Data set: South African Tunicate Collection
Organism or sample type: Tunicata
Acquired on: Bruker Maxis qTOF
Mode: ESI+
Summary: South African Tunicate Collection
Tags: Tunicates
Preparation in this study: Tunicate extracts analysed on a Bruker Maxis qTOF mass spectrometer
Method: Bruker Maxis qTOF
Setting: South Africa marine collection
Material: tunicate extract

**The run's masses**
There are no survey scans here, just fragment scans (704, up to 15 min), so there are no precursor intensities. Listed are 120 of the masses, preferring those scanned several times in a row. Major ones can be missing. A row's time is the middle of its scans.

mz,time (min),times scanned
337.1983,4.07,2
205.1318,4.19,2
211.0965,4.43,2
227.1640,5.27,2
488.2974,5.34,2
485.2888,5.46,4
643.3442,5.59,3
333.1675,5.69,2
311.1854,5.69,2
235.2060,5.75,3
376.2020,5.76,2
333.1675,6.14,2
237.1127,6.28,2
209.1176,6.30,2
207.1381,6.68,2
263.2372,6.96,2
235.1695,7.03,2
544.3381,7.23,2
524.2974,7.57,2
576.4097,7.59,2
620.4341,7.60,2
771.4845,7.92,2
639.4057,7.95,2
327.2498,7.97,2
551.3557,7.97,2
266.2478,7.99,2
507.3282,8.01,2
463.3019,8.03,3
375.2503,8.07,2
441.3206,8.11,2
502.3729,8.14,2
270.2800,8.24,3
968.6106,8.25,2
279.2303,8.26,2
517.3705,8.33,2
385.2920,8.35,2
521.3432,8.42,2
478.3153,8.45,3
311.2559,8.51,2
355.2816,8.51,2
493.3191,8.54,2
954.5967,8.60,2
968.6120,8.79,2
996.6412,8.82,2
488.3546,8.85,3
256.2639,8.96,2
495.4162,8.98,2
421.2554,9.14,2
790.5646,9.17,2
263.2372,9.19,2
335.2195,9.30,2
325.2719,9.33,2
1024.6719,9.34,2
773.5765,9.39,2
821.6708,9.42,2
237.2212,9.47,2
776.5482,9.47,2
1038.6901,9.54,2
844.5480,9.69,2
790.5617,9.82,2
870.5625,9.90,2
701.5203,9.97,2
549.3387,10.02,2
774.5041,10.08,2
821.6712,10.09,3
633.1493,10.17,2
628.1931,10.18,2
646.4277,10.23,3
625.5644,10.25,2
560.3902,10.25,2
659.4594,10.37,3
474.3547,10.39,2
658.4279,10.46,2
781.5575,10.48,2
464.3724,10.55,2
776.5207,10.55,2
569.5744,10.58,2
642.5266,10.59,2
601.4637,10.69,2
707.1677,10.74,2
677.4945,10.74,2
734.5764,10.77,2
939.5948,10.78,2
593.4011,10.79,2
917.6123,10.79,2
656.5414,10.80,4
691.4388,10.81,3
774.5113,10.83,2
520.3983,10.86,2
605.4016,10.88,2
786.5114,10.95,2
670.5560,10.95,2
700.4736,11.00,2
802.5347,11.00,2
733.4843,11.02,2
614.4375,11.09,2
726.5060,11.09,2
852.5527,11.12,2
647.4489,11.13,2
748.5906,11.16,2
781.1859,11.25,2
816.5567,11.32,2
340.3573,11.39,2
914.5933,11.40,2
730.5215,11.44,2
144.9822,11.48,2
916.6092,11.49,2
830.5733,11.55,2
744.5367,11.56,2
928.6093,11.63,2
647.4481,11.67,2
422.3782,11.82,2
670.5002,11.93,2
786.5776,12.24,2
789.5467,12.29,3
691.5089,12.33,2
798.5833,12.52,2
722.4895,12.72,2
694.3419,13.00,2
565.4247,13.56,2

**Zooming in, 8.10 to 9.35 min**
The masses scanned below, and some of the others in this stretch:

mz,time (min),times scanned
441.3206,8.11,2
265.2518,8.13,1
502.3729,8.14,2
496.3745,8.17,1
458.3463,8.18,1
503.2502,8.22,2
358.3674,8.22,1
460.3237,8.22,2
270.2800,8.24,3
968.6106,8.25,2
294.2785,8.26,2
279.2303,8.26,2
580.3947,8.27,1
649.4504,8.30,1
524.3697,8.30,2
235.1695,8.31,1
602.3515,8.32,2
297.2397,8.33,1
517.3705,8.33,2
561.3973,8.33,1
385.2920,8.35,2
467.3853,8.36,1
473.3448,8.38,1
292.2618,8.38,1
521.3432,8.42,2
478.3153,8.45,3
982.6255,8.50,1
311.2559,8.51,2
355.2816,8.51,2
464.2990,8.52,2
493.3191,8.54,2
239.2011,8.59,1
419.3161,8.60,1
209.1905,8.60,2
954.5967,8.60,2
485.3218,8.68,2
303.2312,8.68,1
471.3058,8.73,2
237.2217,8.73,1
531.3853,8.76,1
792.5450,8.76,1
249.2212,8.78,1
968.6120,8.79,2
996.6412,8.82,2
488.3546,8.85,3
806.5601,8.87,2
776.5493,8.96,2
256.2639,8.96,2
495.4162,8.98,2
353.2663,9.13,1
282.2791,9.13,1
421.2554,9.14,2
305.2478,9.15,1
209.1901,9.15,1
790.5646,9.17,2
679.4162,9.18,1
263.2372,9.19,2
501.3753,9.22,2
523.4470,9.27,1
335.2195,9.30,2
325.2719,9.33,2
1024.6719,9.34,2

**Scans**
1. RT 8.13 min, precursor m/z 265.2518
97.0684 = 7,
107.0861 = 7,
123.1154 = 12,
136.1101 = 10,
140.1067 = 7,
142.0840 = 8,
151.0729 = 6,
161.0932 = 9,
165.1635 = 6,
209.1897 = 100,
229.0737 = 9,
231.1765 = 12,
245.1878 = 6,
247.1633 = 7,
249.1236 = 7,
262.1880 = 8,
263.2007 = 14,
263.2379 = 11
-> Best ion formula, uncertain: C18H33O+.
Structure candidates for C18H32O [M+H]+, most likely first:
- 0.14 CC(C)CCCC(C)C1CCC2C(=O)CCCC21C
- 0.06 5-(1-hydroxypropan-2-yl)isolongifolane, CC(CO)C1CCC(C)(C)C23CCC(C2)C(C)(C)C13
- 0.05 C=C(C)CC1CCC2C(C1O)C(C)(C)C(C)C2(C)C
- 0.04 6,10,14-trimethylpentadeca-9,13-dien-2-one, CC(=O)CCCC(C)CCC=C(C)CCC=C(C)C
- 0.71 other

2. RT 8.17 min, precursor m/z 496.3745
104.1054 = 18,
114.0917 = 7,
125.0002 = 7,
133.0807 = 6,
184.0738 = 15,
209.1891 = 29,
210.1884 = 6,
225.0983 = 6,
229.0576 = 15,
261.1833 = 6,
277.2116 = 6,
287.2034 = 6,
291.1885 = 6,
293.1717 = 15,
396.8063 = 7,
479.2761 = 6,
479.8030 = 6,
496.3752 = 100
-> Fragment formulas: 209.1891 C14H25O+, 184.0738 C5H15NO4P+, 125.0002 C2H6O4P+, 114.0917 C6H12NO+. Likely formula C25H54NO6P ([M+H]+, ion C25H55NO6P+).

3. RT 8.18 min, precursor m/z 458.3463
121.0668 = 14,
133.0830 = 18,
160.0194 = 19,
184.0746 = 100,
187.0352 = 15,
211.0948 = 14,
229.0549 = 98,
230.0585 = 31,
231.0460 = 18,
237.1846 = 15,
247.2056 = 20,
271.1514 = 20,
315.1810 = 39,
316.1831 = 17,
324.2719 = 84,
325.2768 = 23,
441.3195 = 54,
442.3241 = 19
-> Losses from the precursor: NH3 to 441.3195.

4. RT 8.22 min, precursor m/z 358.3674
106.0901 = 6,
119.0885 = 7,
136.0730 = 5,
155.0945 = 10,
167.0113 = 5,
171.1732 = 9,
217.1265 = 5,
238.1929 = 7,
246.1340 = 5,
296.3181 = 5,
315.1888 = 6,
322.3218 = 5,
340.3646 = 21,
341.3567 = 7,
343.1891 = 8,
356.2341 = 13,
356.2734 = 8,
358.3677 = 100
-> Composition C22H48NO2+; not identified further. This scan alone may not settle the call.

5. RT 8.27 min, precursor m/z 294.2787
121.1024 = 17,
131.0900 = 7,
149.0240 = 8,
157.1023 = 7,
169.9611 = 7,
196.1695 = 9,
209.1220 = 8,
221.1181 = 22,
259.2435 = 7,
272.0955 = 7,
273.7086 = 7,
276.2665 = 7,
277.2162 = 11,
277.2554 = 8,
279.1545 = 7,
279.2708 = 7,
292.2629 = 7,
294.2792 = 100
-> Fragment formulas: 277.2554 C19H33O+, 259.2435 C19H31+, 196.1695 C12H22NO+, 121.1024 C9H13+. Best ion formula, uncertain: C19H36NO+.

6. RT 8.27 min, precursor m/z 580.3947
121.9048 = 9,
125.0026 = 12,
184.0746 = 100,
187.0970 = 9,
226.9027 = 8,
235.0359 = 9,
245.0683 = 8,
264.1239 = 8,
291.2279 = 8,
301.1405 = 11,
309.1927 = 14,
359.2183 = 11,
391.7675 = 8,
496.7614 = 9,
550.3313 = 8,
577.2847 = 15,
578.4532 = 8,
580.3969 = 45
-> Tentatively the lipid PC 21:0 (C29H58NO8P, [M+H]+).

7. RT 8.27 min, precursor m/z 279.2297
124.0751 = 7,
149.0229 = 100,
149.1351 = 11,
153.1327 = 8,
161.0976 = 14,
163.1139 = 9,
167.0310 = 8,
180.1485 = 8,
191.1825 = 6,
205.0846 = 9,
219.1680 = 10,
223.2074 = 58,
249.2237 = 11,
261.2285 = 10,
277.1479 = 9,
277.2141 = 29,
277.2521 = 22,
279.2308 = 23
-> Best ion formula, uncertain: C18H31O2+. This scan alone may not settle the call.

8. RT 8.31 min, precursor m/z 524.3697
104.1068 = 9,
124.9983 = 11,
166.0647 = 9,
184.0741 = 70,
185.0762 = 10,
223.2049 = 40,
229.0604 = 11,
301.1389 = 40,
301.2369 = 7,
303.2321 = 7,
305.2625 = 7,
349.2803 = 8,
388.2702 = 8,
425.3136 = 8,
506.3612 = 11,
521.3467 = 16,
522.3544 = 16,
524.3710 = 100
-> Peaks explained: 223.2049 C15H27O+, 184.0741 C5H15NO4P+. LPC 18:0, C26H54NO7P, [M+H]+; lysophosphatidylcholine by its class-specific fragments.

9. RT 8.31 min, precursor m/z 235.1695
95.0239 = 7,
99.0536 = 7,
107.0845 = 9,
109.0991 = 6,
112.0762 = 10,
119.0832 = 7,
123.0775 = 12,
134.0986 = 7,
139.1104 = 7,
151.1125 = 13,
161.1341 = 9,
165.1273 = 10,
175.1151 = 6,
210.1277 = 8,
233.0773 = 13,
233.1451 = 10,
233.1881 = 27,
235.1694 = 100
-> Assigned product ions: 165.1273 C11H17O+, 161.1341 C12H17+, 151.1125 C10H15O+. Composition C15H23O2+; not identified further.

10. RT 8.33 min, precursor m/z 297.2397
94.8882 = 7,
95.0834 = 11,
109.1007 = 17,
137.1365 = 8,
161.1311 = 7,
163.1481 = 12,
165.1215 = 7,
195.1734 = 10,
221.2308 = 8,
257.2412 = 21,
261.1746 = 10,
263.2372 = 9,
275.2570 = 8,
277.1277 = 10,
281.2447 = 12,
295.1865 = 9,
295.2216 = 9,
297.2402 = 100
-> Unassigned.

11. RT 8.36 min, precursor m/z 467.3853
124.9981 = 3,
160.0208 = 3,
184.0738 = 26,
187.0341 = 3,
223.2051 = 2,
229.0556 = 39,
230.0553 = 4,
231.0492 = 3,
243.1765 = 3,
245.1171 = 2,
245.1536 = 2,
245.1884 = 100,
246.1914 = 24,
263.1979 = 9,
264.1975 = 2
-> Best ion formula, uncertain: C30H52NaO2+. This scan alone may not settle the call.

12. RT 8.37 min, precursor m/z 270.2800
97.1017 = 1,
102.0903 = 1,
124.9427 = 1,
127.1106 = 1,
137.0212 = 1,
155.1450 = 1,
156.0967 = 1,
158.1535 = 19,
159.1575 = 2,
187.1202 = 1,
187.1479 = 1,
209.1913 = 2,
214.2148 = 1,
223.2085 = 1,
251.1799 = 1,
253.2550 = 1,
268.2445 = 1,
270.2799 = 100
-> Likely formula C17H35NO ([M+H]+, ion C17H36NO+).

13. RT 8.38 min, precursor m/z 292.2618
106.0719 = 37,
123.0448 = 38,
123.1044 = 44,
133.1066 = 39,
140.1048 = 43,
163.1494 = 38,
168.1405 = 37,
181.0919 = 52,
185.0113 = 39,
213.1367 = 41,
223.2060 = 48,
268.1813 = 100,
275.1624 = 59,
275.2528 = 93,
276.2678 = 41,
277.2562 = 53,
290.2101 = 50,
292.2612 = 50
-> Best ion formula, uncertain: C17H35NNaO+. Another ion of the same compound would help confirm this. Some main peaks are unassigned, so the spectrum may be mixed.

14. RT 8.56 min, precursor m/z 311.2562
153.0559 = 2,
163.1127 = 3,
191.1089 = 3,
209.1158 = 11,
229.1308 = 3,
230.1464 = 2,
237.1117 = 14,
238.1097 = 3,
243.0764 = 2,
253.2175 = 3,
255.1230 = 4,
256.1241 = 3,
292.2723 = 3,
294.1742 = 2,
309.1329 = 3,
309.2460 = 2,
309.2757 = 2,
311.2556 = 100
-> No annotation.

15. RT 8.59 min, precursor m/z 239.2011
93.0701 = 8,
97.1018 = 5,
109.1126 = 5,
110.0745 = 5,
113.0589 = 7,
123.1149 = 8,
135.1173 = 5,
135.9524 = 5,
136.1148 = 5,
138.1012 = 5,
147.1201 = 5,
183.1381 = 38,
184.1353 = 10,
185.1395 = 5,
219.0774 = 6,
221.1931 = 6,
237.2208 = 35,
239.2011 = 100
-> Composition C15H27O2+; not identified further.

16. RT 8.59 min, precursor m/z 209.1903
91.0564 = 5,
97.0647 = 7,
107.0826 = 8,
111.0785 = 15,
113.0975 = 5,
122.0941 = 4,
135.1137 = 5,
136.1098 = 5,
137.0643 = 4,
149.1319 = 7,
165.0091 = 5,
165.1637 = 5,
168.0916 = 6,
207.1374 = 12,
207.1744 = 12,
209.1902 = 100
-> Best ion formula, uncertain: C14H25O+.

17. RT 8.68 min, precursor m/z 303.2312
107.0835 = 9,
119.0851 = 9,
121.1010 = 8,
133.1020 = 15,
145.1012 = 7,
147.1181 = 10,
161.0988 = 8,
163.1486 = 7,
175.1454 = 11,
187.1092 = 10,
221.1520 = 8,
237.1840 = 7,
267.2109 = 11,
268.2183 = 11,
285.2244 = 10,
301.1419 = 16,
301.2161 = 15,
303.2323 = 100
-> Fragment formulas: 267.2109 C20H27+, 133.1020 C10H13+. Composition C20H31O2+; not identified further.

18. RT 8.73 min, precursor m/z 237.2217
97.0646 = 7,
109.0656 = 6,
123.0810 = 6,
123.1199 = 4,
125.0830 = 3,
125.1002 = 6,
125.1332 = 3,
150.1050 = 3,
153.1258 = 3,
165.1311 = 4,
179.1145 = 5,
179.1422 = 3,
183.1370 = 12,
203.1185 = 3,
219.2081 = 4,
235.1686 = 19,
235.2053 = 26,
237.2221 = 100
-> Best ion formula, uncertain: C16H29O+.

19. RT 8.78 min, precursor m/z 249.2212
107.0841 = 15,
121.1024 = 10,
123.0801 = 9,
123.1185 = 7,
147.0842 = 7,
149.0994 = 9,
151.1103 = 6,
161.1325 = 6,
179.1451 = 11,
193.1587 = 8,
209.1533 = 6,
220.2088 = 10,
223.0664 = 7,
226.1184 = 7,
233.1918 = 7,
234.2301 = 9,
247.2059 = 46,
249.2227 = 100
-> Composition C17H29O+; not identified further.

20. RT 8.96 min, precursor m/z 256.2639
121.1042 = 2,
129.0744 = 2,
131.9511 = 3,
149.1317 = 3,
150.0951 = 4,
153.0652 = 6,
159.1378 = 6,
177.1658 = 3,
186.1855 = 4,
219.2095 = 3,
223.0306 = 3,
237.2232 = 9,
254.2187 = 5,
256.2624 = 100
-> Best ion formula, uncertain: C16H34NO+. This scan alone may not settle the call.

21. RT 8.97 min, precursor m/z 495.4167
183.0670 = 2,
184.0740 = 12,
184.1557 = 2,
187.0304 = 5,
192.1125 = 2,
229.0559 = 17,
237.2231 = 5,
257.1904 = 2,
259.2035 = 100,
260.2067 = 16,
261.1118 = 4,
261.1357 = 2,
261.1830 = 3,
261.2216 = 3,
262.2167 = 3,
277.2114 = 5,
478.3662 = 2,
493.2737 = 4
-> Fragment formulas: 259.2035 C16H28NaO+, 237.2231 C16H29O+. Composition C32H56NaO2+; not identified further.

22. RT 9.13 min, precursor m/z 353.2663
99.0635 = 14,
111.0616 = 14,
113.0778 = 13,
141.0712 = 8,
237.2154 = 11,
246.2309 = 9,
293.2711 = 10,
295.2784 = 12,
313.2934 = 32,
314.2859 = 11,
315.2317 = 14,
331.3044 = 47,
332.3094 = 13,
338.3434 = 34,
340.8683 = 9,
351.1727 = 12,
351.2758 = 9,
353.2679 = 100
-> Small ions: 141.0712 C11H9+.

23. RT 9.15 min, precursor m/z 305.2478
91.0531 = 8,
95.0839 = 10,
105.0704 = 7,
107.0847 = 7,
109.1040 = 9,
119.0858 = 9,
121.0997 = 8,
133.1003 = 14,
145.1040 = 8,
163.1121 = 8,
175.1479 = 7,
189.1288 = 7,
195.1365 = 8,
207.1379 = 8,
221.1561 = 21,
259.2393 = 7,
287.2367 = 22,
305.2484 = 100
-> Assigned product ions: 287.2367 C20H31O+, 207.1379 C13H19O2+, 163.1121 C11H15O+, 133.1003 C10H13+, 119.0858 C9H11+, 91.0531 C7H7+. Tentatively the lipid FA 20:4 (C20H32O2, [M+H]+).

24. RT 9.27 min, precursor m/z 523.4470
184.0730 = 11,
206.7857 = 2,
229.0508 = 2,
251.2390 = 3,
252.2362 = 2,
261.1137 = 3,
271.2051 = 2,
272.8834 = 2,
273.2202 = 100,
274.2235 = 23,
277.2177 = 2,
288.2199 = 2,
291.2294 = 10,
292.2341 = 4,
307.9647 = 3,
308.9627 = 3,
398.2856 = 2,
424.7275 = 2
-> Best ion formula, uncertain: C34H60NaO2+.

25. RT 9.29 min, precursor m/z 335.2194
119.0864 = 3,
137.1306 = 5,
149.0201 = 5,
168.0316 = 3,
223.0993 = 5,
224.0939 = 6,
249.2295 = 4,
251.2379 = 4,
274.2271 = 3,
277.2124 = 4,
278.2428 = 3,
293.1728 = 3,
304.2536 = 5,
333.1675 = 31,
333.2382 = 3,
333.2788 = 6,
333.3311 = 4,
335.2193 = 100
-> Best ion formula, uncertain: C18H32NaO4+. Another ion of the same compound would help confirm this.

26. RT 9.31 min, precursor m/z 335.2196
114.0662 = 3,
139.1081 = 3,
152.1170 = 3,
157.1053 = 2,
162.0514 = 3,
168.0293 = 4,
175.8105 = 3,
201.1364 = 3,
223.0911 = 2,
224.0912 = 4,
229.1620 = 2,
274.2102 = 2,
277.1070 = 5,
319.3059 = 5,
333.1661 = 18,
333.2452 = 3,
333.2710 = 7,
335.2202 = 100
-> Best ion formula, uncertain: C18H32NaO4+. Another ion of the same compound would help confirm this.

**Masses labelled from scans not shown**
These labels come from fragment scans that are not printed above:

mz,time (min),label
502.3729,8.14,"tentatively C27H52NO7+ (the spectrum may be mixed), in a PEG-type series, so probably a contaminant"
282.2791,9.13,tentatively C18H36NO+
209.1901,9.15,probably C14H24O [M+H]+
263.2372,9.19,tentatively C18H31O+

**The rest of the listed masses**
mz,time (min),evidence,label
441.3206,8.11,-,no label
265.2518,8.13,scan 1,tentatively C18H33O+
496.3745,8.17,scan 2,probably C25H54NO6P [M+H]+
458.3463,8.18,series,"likely a PEG-type polymer or detergent, in a series with steps of C2H4O"
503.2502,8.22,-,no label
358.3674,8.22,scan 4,probably C22H48NO2+
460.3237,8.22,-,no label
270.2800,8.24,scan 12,probably C17H35NO [M+H]+
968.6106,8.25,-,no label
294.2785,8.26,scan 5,tentatively C19H36NO+
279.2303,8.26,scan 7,tentatively C18H31O2+
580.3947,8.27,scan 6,"tentatively PC 21:0, C29H58NO8P [M+H]+"
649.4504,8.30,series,"likely a PEG-type polymer or detergent, in a series with steps of C2H4O"
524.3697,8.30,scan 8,"LPC 18:0, C26H54NO7P [M+H]+"
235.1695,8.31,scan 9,probably C15H23O2+
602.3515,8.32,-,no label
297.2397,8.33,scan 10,no label
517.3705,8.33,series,"likely a PEG-type polymer or detergent, in a series with steps of C2H4O"
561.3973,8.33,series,"likely a PEG-type polymer or detergent, in a series with steps of C2H4O"
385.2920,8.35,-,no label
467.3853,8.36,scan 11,tentatively C30H52NaO2+
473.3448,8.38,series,"likely a PEG-type polymer or detergent, in a series with steps of C2H4O"
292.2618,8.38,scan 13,tentatively C17H35NNaO+ (the spectrum may be mixed)
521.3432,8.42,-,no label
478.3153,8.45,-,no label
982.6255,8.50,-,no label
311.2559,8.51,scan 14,no label
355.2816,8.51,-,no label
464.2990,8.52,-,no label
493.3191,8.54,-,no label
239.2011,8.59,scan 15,probably C15H27O2+
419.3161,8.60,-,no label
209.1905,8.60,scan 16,tentatively C14H25O+
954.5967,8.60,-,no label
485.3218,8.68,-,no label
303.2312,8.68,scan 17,probably C20H31O2+
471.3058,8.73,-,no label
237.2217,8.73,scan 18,tentatively C16H29O+
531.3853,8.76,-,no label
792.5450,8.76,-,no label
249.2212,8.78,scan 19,probably C17H29O+
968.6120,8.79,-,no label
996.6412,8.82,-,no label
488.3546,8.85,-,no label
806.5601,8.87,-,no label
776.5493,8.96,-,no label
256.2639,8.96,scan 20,tentatively C16H34NO+
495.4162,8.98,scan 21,C32H56NaO2+
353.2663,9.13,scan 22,no label
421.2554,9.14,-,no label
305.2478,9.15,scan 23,"tentatively FA 20:4, C20H32O2 [M+H]+"
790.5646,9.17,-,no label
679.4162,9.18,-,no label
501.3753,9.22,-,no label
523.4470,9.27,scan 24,tentatively C34H60NaO2+
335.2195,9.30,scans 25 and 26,tentatively C18H32NaO4+
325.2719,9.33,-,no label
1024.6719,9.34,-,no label